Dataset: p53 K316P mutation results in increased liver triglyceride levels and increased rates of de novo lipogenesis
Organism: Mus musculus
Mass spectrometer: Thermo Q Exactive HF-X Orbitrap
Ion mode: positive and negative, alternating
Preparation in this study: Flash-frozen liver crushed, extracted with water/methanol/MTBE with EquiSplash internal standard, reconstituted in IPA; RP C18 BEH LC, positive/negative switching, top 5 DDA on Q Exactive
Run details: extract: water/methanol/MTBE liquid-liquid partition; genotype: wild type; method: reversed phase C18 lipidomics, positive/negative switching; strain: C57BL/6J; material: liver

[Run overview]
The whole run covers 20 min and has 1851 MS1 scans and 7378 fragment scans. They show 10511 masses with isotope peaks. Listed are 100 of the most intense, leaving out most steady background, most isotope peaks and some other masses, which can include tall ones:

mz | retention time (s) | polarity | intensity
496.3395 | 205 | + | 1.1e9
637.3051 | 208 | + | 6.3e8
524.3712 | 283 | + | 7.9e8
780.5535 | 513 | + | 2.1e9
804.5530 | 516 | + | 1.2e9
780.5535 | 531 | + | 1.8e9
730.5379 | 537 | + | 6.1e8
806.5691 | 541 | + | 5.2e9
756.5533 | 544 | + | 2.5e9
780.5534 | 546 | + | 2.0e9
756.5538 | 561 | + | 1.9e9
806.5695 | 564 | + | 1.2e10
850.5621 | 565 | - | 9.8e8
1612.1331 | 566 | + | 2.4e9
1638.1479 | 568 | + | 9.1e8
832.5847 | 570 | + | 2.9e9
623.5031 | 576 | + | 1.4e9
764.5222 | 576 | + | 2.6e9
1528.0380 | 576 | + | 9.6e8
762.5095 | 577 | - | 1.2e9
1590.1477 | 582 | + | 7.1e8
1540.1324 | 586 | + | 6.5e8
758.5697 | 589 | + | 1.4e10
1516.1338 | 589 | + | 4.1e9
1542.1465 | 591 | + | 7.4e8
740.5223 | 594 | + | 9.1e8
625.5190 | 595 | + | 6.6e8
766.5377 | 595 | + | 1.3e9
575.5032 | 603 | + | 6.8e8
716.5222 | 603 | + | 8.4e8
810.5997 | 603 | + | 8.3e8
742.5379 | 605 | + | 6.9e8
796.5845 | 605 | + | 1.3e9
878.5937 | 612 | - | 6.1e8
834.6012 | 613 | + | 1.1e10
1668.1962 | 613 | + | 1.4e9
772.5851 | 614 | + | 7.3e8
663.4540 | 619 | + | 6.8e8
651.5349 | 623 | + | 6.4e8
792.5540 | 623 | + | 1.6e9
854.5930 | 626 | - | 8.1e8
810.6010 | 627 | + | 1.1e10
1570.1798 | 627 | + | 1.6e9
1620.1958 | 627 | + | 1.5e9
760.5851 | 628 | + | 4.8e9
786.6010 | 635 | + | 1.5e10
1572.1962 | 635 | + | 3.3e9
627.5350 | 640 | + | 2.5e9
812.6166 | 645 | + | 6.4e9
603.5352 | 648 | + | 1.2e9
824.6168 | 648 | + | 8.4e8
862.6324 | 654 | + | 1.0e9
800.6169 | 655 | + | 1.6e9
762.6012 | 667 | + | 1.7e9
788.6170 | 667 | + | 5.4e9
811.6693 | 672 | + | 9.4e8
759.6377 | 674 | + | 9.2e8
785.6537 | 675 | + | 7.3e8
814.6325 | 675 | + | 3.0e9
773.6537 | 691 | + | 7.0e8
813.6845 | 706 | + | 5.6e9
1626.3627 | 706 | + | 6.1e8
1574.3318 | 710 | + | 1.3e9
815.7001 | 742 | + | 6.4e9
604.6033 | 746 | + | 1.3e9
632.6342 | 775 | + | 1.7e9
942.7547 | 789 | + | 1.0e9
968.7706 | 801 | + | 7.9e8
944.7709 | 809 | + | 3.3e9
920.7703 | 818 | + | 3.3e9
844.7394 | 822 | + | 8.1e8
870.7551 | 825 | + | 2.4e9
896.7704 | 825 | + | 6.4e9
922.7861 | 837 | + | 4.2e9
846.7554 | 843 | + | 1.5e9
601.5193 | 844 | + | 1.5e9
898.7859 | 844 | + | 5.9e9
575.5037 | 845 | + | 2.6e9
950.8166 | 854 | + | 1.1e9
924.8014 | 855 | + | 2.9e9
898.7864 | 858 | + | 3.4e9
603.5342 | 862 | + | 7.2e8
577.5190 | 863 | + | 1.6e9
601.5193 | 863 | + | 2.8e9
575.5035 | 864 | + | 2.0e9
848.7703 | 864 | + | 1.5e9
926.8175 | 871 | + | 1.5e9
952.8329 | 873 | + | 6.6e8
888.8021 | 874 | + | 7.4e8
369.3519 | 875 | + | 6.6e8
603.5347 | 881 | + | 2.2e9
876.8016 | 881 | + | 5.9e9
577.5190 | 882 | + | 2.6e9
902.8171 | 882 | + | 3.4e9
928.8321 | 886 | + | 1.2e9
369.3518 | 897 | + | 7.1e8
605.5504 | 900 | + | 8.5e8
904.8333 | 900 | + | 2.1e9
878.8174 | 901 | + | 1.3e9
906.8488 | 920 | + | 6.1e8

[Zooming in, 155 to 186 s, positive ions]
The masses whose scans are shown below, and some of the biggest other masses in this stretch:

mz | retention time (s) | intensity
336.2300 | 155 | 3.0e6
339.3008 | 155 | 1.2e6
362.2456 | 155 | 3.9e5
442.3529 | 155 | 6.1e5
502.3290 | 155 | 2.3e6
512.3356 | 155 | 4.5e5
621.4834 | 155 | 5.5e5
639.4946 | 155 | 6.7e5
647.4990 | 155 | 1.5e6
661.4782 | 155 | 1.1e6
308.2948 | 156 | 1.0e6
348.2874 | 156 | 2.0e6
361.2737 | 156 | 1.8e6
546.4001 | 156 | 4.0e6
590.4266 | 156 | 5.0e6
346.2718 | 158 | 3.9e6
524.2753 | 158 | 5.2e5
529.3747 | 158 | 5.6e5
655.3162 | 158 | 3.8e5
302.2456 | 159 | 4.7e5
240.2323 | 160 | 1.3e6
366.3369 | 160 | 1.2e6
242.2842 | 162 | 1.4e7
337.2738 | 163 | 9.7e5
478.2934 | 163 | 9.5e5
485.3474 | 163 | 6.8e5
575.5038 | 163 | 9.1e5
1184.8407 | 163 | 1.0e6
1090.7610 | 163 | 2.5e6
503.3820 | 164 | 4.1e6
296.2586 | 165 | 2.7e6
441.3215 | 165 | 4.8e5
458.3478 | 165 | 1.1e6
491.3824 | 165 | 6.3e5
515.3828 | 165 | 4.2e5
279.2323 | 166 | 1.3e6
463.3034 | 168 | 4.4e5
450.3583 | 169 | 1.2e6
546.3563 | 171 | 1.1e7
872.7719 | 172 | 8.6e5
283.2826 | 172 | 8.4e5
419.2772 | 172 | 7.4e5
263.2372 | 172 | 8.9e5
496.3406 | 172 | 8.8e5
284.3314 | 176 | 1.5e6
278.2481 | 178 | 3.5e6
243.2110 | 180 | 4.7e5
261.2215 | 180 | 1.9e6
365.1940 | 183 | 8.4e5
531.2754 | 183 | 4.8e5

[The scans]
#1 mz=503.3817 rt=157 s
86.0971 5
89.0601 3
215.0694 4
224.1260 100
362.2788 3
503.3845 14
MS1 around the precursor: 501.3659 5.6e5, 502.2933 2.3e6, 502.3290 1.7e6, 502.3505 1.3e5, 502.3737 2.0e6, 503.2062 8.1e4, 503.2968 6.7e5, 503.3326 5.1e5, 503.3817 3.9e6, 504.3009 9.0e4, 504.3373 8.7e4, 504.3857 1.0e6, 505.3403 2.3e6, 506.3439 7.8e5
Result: Candidate ion formulas, none certain: C28H52N2NaO4+, score 0.40. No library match.

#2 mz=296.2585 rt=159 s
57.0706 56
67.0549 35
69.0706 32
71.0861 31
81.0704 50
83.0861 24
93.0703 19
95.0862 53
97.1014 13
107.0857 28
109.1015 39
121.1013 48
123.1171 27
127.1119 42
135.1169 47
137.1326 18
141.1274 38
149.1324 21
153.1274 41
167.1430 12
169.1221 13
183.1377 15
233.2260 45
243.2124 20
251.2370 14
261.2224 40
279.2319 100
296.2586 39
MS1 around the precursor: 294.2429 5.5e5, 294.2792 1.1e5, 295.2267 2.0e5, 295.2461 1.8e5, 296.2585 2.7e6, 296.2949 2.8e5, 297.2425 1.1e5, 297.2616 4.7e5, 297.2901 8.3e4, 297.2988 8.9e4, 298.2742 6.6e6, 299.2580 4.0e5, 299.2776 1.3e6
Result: Composition C18H34NO2+; not identified further.
Fragment ions: 57.0706 = C4H9+; 67.0549 = C5H7+; 69.0706 = C5H9+; 71.0861 = C5H11+; 81.0704 = C6H9+; 83.0861 = C6H11+; 93.0703 = C7H9+; 95.0862 = C7H11+; 97.1014 = C7H13+ (C11H21NO2 lost); 107.0857 = C8H11+ (C10H23NO2 lost); 109.1015 = C8H13+ (C10H21NO2 lost); 121.1013 = C9H13+ (C9H21NO2 lost); 123.1171 = C9H15+ (C9H19NO2 lost); 127.1119 = C8H15O+ (C10H19NO lost); 135.1169 = C10H15+ (C8H19NO2 lost); 137.1326 = C10H17+ (C8H17NO2 lost); 141.1274 = C9H17O+ (C9H17NO lost); 149.1324 = C11H17+ (C7H17NO2 lost); 153.1274 = C10H17O+ (C8H17NO lost); 167.1430 = C11H19O+ (C7H15NO lost); 169.1221 = C10H17O2+ (C8H17N lost); 183.1377 = C11H19O2+ (C7H15N lost); 243.2124 = C18H27+ (2 H2O + NH3 lost); 251.2370 = C17H31O+ (CH3NO lost); 261.2224 = C18H29O+ (H2O + NH3 lost); 279.2319 = C18H31O2+ (NH3 lost); 296.2586 = C18H34NO2+ (precursor)

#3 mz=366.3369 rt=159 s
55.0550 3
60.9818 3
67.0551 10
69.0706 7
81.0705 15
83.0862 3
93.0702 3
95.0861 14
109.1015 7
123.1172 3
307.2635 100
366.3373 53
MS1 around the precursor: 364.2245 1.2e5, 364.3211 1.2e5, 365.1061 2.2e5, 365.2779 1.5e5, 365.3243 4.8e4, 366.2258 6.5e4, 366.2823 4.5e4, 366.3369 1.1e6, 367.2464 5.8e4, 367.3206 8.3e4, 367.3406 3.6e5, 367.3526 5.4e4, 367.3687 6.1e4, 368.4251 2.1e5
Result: Tentatively the lipid FA 18:2 ester of choline (C23H44NO2, [M]+).
Fragment ions: 67.0551 = C5H7+; 69.0706 = C5H9+; 81.0705 = C6H9+; 95.0861 = C7H11+; 109.1015 = C8H13+; 307.2635 = C20H35O2+ (C3H9N lost); 366.3373 = C23H44NO2+ (precursor)

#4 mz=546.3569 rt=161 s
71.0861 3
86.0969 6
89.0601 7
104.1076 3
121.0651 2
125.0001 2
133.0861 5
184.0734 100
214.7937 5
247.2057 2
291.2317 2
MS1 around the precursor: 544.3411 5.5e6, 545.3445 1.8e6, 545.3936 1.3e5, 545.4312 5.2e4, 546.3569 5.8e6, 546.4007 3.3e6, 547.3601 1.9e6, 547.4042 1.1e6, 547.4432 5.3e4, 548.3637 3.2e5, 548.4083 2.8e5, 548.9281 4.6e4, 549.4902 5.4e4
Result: Lipid: LPC 20:3 (C28H52NO7P, [M+H]+).
Fragment ions: 86.0969 = C5H12N+; 184.0734 = C5H15NO4P+

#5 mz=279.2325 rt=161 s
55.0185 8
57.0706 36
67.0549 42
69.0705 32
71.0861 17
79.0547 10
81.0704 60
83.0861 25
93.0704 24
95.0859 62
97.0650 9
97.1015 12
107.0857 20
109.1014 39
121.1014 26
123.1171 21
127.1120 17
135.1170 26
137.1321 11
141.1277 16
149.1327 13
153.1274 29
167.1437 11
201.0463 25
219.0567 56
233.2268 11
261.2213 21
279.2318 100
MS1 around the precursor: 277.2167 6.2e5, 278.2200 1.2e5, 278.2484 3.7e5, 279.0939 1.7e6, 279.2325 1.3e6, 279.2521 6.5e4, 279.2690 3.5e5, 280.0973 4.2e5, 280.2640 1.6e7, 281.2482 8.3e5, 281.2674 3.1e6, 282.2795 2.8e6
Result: Composition C18H31O2+; not identified further.
Fragment ions: 55.0185 = C3H3O+; 57.0706 = C4H9+; 67.0549 = C5H7+; 69.0705 = C5H9+; 71.0861 = C5H11+; 79.0547 = C6H7+; 81.0704 = C6H9+ (C12H22O2 lost); 83.0861 = C6H11+ (C12H20O2 lost); 93.0704 = C7H9+ (C11H22O2 lost); 95.0859 = C7H11+ (C11H20O2 lost); 97.0650 = C6H9O+ (C12H22O lost); 97.1015 = C7H13+ (C11H18O2 lost); 107.0857 = C8H11+ (C10H20O2 lost); 109.1014 = C8H13+ (C10H18O2 lost); 121.1014 = C9H13+ (C9H18O2 lost); 123.1171 = C9H15+ (C9H16O2 lost); 127.1120 = C8H15O+ (C10H16O lost); 135.1170 = C10H15+ (C8H16O2 lost); 137.1321 = C10H17+ (C8H14O2 lost); 141.1277 = C9H17O+ (C9H14O lost); 149.1327 = C11H17+ (C7H14O2 lost); 153.1274 = C10H17O+ (C8H14O lost); 167.1437 = C11H19O+ (C7H12O lost); 233.2268 = C17H29+ (CH2O2 lost); 261.2213 = C18H29O+ (H2O lost); 279.2318 = C18H31O2+ (precursor)

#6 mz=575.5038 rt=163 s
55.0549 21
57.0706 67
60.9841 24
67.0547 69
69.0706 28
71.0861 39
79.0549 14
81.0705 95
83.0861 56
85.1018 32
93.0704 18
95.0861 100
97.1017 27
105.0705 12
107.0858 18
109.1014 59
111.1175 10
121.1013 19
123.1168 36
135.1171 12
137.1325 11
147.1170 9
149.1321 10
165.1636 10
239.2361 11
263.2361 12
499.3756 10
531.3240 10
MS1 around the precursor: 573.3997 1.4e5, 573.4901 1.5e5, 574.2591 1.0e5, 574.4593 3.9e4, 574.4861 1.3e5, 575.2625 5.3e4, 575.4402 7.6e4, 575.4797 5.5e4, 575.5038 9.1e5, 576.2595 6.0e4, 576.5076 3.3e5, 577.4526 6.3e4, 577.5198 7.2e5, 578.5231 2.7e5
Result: Composition C37H67O4+; not identified further. Likely class: Glycerolipids.
Fragment ions: 55.0549 = C4H7+; 57.0706 = C4H9+; 67.0547 = C5H7+; 69.0706 = C5H9+; 71.0861 = C5H11+; 79.0549 = C6H7+; 81.0705 = C6H9+; 83.0861 = C6H11+; 85.1018 = C6H13+; 93.0704 = C7H9+; 95.0861 = C7H11+; 97.1017 = C7H13+; 105.0705 = C8H9+; 107.0858 = C8H11+; 109.1014 = C8H13+; 111.1175 = C8H15+; 121.1013 = C9H13+; 123.1168 = C9H15+; 135.1171 = C10H15+; 137.1325 = C10H17+; 147.1170 = C11H15+; 149.1321 = C11H17+; 165.1636 = C12H21+

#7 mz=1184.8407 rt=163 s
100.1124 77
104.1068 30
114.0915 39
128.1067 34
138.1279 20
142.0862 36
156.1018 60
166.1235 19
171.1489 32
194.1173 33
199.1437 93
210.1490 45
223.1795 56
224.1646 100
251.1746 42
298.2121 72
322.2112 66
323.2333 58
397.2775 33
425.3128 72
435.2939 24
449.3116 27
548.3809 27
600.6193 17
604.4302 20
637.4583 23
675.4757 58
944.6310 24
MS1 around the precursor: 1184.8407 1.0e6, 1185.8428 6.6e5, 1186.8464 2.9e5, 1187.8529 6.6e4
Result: [M+H]+ of C62H109N11O11; a weak lead is CC=CCC(C)C=C1C(=O)NC(CC)C(=O)N(C)CC(=O)N(C)C(CC(C)C)C(=O)NC(C(C)C)C(=O)N(C)C(CC(C)C)C(=O)NC(C)C(=O)NC(C)C(=O)N(C)C(CC(C)C)C(=O)N(C)C(CC(C)C)C(=O)N(C)C(C(C)C)C(=O)N1C or something close to it.
Fragment ions: 100.1124 = C6H14N+; 104.1068 = C5H14NO+; 114.0915 = C6H12NO+; 128.1067 = C7H14NO+; 138.1279 = C9H16N+; 142.0862 = C7H12NO2+; 156.1018 = C8H14NO2+; 166.1235 = C10H16NO+; 171.1489 = C9H19N2O+; 210.1490 = C12H20NO2+; 223.1795 = C11H21N5+•; 224.1646 = C13H22NO2+; 251.1746 = C10H19N8+; 323.2333 = C18H31N2O3+; 397.2775 = C15H37N6O6+
Ranked candidates: CC=CCC(C)C=C1C(=O)NC(CC)C(=O)N(C)CC(=O)N(C)C(CC(C)C)C(=O)NC(C(C)C)C(=O)N(C)C(CC(C)C)C(=O)NC(C)C(=O)NC(C)C(=O)N(C)C(CC(C)C)C(=O)N(C)C(CC(C)C)C(=O)N(C)C(C(C)C)C(=O)N1C as [M+H]+, p=21%; CC=CCC(C)C1CC(C)C2C(=O)N(C)C1C(=O)NC(CC)C(=O)N(C)CC(=O)N(C)C(CC(C)C)C(=O)NC(C(C)C)C(=O)N(C)C(CC(C)C)C(=O)NC(C)C(=O)NC(C)C(=O)N(C)C(CC(C)C)C(=O)N(C)C(CC(C)C)C(=O)N2C as [M+H]+, p=5%; Isocyclosporin A, CC=CCC(C)C1OC(=O)C(C(C)C)N(C)C(=O)C(CC(C)C)N(C)C(=O)C(CC(C)C)N(C)C(=O)C(C)NC(=O)C(C)NC(=O)C(CC(C)C)N(C)C(=O)C(C(C)C)NC(=O)C(CC(C)C)N(C)C(=O)CN(C)C(=O)C(CC)NC(=O)C1NC as [M+H-H2O]+, p=3%; something else, p=71%

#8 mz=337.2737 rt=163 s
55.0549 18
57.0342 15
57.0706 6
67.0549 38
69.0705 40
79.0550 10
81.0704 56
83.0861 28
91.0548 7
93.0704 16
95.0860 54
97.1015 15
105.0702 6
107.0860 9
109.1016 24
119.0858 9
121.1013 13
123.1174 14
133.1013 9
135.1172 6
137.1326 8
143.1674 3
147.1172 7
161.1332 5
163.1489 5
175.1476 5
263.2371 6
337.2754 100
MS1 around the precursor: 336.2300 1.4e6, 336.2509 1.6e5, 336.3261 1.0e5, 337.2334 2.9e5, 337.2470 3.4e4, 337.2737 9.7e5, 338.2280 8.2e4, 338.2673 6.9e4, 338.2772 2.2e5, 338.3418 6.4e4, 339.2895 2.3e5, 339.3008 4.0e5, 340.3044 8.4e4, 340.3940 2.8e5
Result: [M+H-H2O]+ of MG 18:2, C21H38O4.
Fragment ions: 55.0549 = C4H7+; 57.0342 = C3H5O+; 57.0706 = C4H9+; 67.0549 = C5H7+; 69.0705 = C5H9+; 79.0550 = C6H7+; 81.0704 = C6H9+; 83.0861 = C6H11+; 91.0548 = C7H7+; 93.0704 = C7H9+; 95.0860 = C7H11+; 97.1015 = C7H13+; 105.0702 = C8H9+; 107.0860 = C8H11+; 109.1016 = C8H13+; 119.0858 = C9H11+; 121.1013 = C9H13+; 123.1174 = C9H15+; 133.1013 = C10H13+; 135.1172 = C10H15+; 137.1326 = C10H17+; 147.1172 = C11H15+ (C10H22O3 lost); 161.1332 = C12H17+ (C9H20O3 lost); 163.1489 = C12H19+ (C9H18O3 lost); 263.2371 = C18H31O+ (C3H6O2 lost); 337.2754 = C21H37O3+ (precursor)

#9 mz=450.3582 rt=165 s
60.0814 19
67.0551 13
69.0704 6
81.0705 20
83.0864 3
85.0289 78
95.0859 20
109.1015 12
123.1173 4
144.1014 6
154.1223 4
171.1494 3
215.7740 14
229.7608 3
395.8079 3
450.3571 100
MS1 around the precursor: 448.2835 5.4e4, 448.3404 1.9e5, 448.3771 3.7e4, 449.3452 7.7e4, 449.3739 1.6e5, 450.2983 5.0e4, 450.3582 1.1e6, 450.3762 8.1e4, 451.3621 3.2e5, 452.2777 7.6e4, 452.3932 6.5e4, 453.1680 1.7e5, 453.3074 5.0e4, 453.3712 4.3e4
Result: Composition C27H48NO4+; not identified further. Likely class: Fatty Acyls.
Fragment ions: 60.0814 = C3H10N+; 67.0551 = C5H7+; 69.0704 = C5H9+; 81.0705 = C6H9+; 83.0864 = C6H11+; 85.0289 = C4H5O2+; 95.0859 = C7H11+; 109.1015 = C8H13+; 123.1173 = C9H15+; 154.1223 = C9H16NO+; 450.3571 = C27H48NO4+ (precursor)

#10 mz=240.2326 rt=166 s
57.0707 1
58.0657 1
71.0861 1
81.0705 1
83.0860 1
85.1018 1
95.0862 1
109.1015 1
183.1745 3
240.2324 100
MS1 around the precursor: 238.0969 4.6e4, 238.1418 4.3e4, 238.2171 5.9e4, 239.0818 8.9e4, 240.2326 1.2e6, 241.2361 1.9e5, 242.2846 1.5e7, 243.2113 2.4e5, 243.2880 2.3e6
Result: Composition C15H30NO+; not identified further.
Fragment ions: 57.0707 = C4H9+ (C11H21NO lost); 58.0657 = C3H8N+ (C12H22O lost); 71.0861 = C5H11+ (C10H19NO lost); 81.0705 = C6H9+ (C9H21NO lost); 83.0860 = C6H11+ (C9H19NO lost); 85.1018 = C6H13+ (C9H17NO lost); 95.0862 = C7H11+ (C8H19NO lost); 109.1015 = C8H13+ (C7H17NO lost); 183.1745 = C12H23O+ (C3H7N lost); 240.2324 = C15H30NO+ (precursor)

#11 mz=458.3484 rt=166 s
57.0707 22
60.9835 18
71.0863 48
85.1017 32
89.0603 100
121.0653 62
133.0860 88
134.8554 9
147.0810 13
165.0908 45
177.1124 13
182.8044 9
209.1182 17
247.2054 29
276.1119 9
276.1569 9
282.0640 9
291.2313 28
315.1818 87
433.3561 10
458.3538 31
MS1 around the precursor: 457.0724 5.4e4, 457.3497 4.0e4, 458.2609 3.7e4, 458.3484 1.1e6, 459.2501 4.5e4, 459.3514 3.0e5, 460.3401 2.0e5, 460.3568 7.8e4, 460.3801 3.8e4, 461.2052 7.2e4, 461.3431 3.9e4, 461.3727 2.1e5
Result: C25H48NO6+; most likely C25H44O6 as [M+NH4]+. No structure assigned. Likely class: Benzene and substituted derivatives.
Fragment ions: 57.0707 = C4H9+; 71.0863 = C5H11+; 85.1017 = C6H13+; 121.0653 = C8H9O+; 147.0810 = C10H11O+; 165.0908 = C10H13O2+; 209.1182 = C12H17O3+; 247.2054 = C17H27O+; 315.1818 = C16H27O6+ (C9H21N lost); 458.3538 = C25H48NO6+ (precursor)
Ranked candidates for C25H44O6 [M+NH4]+: CCCCCCC(C)(C)c1ccc(OCCOCCOCCOCCOCCO)cc1, p=28%; CCCCCCCCCc1ccc(OCCOCCOCCOCCOCCO)cc1, p=14%; something else, p=58%

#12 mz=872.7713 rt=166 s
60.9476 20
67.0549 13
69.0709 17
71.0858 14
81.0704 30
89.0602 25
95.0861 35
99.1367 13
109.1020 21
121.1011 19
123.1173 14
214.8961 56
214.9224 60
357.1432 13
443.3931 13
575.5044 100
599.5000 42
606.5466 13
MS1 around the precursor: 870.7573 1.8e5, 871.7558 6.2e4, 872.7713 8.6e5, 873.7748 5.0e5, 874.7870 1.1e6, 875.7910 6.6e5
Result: C55H102NO6+; most likely C55H98O6 as [M+NH4]+. No structure assigned. Likely class: Glycerolipids.
Fragment ions: 67.0549 = C5H7+; 69.0709 = C5H9+; 71.0858 = C5H11+; 81.0704 = C6H9+; 95.0861 = C7H11+; 109.1020 = C8H13+; 121.1011 = C9H13+; 123.1173 = C9H15+; 575.5044 = C37H67O4+; 606.5466 = C38H72NO4+

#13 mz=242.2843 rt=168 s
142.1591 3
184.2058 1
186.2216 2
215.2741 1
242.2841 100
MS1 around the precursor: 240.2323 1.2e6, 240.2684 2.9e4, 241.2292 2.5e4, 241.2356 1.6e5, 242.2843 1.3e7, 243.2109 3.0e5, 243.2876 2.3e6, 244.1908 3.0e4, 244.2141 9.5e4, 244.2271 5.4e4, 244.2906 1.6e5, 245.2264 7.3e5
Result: Composition C16H36N+; not identified further. Likely class: Organonitrogen compounds.
Fragment ions: 142.1591 = C9H20N+ (C7H16 lost); 184.2058 = C12H26N+ (C4H10 lost); 186.2216 = C12H28N+ (C4H8 lost); 242.2841 = C16H36N+ (precursor)

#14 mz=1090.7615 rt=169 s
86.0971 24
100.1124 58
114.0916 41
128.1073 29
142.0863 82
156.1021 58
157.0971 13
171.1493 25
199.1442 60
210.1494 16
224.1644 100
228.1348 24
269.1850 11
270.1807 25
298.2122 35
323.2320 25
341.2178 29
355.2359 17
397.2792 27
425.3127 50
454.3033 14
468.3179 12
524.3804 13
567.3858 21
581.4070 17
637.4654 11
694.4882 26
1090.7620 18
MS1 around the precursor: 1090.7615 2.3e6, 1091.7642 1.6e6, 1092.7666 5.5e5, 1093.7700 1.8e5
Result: C55H100N11O11+; most likely C55H99N11O11 as [M+H]+. No structure assigned.
Fragment ions: 86.0971 = C5H12N+; 100.1124 = C6H14N+; 114.0916 = C6H12NO+; 128.1073 = C7H14NO+; 142.0863 = C7H12NO2+; 156.1021 = C8H14NO2+; 157.0971 = C7H13N2O2+; 171.1493 = C9H19N2O+; 199.1442 = C10H19N2O2+; 210.1494 = C12H20NO2+; 224.1644 = C13H22NO2+; 228.1348 = C10H18N3O3+; 269.1850 = C10H21N8O+; 323.2320 = C14H27N8O+; 1090.7620 = C55H100N11O11+ (precursor)
Ranked candidates for C55H99N11O11 [M+H]+: CCC1NC(=O)CN(C)C(=O)C(C(C)C)N(C)C(=O)C(CC(C)C)N(C)C(=O)C(CC(C)C)N(C)C(=O)C(C)NC(=O)C(C)NC(=O)C(CC(C)C)N(C)C(=O)C(C(C)C)NC(=O)C(CC(C)C)N(C)C(=O)CN(C)C1=O, p=17%; something else, p=83%

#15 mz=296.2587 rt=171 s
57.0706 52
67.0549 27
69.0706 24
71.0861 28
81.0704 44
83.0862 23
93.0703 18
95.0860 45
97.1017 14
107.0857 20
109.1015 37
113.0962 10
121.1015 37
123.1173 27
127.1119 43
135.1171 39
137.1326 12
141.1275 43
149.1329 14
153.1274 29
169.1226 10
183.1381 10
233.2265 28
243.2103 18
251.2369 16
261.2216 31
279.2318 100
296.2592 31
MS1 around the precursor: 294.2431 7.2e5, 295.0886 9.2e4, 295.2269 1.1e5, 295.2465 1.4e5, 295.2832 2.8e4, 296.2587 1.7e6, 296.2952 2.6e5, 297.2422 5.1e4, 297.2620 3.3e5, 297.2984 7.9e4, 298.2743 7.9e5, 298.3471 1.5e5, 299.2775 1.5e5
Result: Composition C18H34NO2+; not identified further.
Fragment ions: 57.0706 = C4H9+; 67.0549 = C5H7+; 69.0706 = C5H9+; 71.0861 = C5H11+; 81.0704 = C6H9+; 83.0862 = C6H11+; 93.0703 = C7H9+; 95.0860 = C7H11+; 97.1017 = C7H13+ (C11H21NO2 lost); 107.0857 = C8H11+ (C10H23NO2 lost); 109.1015 = C8H13+ (C10H21NO2 lost); 113.0962 = C7H13O+ (C11H21NO lost); 121.1015 = C9H13+ (C9H21NO2 lost); 123.1173 = C9H15+ (C9H19NO2 lost); 127.1119 = C8H15O+ (C10H19NO lost); 135.1171 = C10H15+ (C8H19NO2 lost); 137.1326 = C10H17+ (C8H17NO2 lost); 141.1275 = C9H17O+ (C9H17NO lost); 149.1329 = C11H17+ (C7H17NO2 lost); 153.1274 = C10H17O+ (C8H17NO lost); 169.1226 = C10H17O2+ (C8H17N lost); 183.1381 = C11H19O2+ (C7H15N lost); 233.2265 = C17H29+ (CH5NO2 lost); 251.2369 = C17H31O+ (CH3NO lost); 261.2216 = C18H29O+ (H2O + NH3 lost); 279.2318 = C18H31O2+ (NH3 lost); 296.2592 = C18H34NO2+ (precursor)

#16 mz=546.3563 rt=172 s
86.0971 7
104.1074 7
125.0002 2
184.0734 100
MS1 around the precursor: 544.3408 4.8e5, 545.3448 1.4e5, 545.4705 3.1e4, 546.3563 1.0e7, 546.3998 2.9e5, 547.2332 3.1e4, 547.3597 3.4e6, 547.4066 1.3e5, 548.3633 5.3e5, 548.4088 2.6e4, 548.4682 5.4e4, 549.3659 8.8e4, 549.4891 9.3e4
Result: Lipid: LPC 20:3 (C28H52NO7P, [M+H]+). Double-bond position and branching are not determined.
Fragment ions: 86.0971 = C5H12N+; 104.1074 = C5H14NO+; 184.0734 = C5H15NO4P+

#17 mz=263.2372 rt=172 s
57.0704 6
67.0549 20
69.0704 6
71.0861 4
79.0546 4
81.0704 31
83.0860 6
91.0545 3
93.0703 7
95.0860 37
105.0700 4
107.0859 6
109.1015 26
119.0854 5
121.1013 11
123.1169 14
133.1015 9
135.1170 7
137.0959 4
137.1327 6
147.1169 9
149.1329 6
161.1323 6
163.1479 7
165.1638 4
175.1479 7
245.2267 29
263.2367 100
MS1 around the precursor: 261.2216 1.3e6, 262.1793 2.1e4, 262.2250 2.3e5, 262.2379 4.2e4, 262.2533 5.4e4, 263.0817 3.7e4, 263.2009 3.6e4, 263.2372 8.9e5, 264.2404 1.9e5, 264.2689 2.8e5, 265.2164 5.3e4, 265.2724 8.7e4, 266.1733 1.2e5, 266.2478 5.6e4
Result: Composition C18H31O+; not identified further. Likely class: Fatty Acyls.
Fragment ions: 57.0704 = C4H9+; 67.0549 = C5H7+ (C13H24O lost); 69.0704 = C5H9+ (C13H22O lost); 71.0861 = C5H11+ (C13H20O lost); 79.0546 = C6H7+ (C12H24O lost); 81.0704 = C6H9+ (C12H22O lost); 83.0860 = C6H11+ (C12H20O lost); 91.0545 = C7H7+ (C11H24O lost); 93.0703 = C7H9+ (C11H22O lost); 95.0860 = C7H11+ (C11H20O lost); 105.0700 = C8H9+ (C10H22O lost); 107.0859 = C8H11+ (C10H20O lost); 109.1015 = C8H13+ (C10H18O lost); 119.0854 = C9H11+ (C9H20O lost); 121.1013 = C9H13+ (C9H18O lost); 123.1169 = C9H15+ (C9H16O lost); 133.1015 = C10H13+ (C8H18O lost); 135.1170 = C10H15+ (C8H16O lost); 137.0959 = C9H13O+ (C9H18 lost); 137.1327 = C10H17+ (C8H14O lost); 147.1169 = C11H15+ (C7H16O lost); 149.1329 = C11H17+ (C7H14O lost); 161.1323 = C12H17+ (C6H14O lost); 163.1479 = C12H19+ (C6H12O lost); 165.1638 = C12H21+ (C6H10O lost); 175.1479 = C13H19+ (C5H12O lost); 245.2267 = C18H29+ (H2O lost); 263.2367 = C18H31O+ (precursor)

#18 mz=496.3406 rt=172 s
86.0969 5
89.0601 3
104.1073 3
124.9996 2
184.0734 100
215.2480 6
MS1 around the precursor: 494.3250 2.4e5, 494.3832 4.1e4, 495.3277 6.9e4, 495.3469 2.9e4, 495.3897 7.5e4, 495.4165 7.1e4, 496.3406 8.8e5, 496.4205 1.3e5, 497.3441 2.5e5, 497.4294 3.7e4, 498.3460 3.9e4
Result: lysophosphatidylcholine; LPC 16:0; C24H50NO7P; [M+H]+.
Fragment ions: 86.0969 = C5H12N+; 184.0734 = C5H15NO4P+

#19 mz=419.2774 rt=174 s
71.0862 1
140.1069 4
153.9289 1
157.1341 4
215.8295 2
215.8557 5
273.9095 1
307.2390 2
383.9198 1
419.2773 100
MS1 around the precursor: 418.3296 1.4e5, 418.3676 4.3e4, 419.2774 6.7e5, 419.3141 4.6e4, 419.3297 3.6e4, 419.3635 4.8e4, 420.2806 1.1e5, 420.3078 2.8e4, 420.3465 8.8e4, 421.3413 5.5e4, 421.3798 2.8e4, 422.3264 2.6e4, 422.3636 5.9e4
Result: Small ions: 157.1341 C8H17N2O+, 71.0862 C5H11+. No confident formula. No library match.

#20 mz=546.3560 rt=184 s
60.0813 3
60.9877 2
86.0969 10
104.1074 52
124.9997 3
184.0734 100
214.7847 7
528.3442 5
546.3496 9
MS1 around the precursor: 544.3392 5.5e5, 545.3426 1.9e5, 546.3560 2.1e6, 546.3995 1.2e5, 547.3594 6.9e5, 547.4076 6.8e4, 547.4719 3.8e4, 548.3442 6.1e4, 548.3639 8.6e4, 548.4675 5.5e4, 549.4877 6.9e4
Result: lysophosphatidylcholine; LPC 20:3; C28H52NO7P; [M+H]+.
Fragment ions: 86.0969 = C5H12N+; 104.1074 = C5H14NO+; 184.0734 = C5H15NO4P+; 528.3442 = C28H51NO6P+ (H2O lost)

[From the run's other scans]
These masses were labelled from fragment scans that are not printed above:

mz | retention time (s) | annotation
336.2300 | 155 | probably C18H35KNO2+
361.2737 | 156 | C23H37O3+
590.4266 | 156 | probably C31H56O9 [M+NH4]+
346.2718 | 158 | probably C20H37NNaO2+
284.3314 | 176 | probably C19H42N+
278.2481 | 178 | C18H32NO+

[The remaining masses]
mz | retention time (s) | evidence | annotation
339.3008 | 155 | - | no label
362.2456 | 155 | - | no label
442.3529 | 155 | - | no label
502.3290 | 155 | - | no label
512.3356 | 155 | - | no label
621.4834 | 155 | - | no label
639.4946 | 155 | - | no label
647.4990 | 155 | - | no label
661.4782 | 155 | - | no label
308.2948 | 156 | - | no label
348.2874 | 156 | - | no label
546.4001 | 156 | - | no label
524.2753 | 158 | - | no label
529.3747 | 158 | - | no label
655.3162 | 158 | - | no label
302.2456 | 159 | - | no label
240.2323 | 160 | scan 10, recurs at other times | C15H30NO+ (perhaps background, or a peak's tail)
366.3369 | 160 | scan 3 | tentatively FA 18:2 ester of choline, C23H44NO2 [M]+
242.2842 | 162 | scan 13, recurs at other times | C16H36N+ (perhaps background, or a peak's tail)
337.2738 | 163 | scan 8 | MG 18:2, C21H38O4 [M+H-H2O]+
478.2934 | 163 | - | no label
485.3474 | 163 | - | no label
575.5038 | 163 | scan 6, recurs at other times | C37H67O4+ (perhaps background, or a peak's tail)
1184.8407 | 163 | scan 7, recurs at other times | tentatively CC=CCC(C)C=C1C(=O)NC(CC)C(=O)N(C)CC(=O)N(C)C(CC(C)C)C(=O)NC(C(C)C)C(=O)N(C)C(CC(C)C)C(=O)NC(C)C(=O)NC(C)C(=O)N(C)C(CC(C)C)C(=O)N(C)C(CC(C)C)C(=O)N(C)C(C(C)C)C(=O)N1C or an isomer, C62H109N11O11 [M+H]+ (perhaps background, or a peak's tail)
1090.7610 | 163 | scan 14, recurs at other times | probably C55H99N11O11 [M+H]+ (perhaps background, or a peak's tail)
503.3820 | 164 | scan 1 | no label
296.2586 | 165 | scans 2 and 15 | C18H34NO2+
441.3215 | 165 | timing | probably [M+H]+ of the molecule that gives 458.3478 (C25H44O6)
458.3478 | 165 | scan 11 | probably C25H44O6 [M+NH4]+
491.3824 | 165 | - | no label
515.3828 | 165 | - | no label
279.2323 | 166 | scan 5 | C18H31O2+
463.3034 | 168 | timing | probably [M+Na]+ of the molecule that gives 458.3478 (C25H44O6)
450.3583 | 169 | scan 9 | C27H48NO4+
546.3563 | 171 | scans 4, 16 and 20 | LPC 20:3, C28H52NO7P [M+H]+
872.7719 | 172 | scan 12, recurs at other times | probably C55H98O6 [M+NH4]+ (perhaps background, or a peak's tail)
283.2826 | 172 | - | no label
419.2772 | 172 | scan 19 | no label
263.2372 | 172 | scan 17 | C18H31O+
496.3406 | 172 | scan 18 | LPC 16:0, C24H50NO7P [M+H]+
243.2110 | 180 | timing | probably [M+H-H2O]+ of the molecule that gives 278.2481 (C18H28O)
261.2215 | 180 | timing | probably [M+H]+ of the molecule that gives 278.2481 (C18H28O)
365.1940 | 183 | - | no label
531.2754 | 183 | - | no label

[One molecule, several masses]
- At 165 s, 3 masses probably come from one molecule, C25H44O6: 458.3478 [M+NH4]+, 441.3215 [M+H]+ and 463.3034 [M+Na]+.
- At 178 s, 3 masses probably come from one molecule, C18H28O: 278.2481 [M+NH4]+, 261.2215 [M+H]+ and 243.2110 [M+H-H2O]+.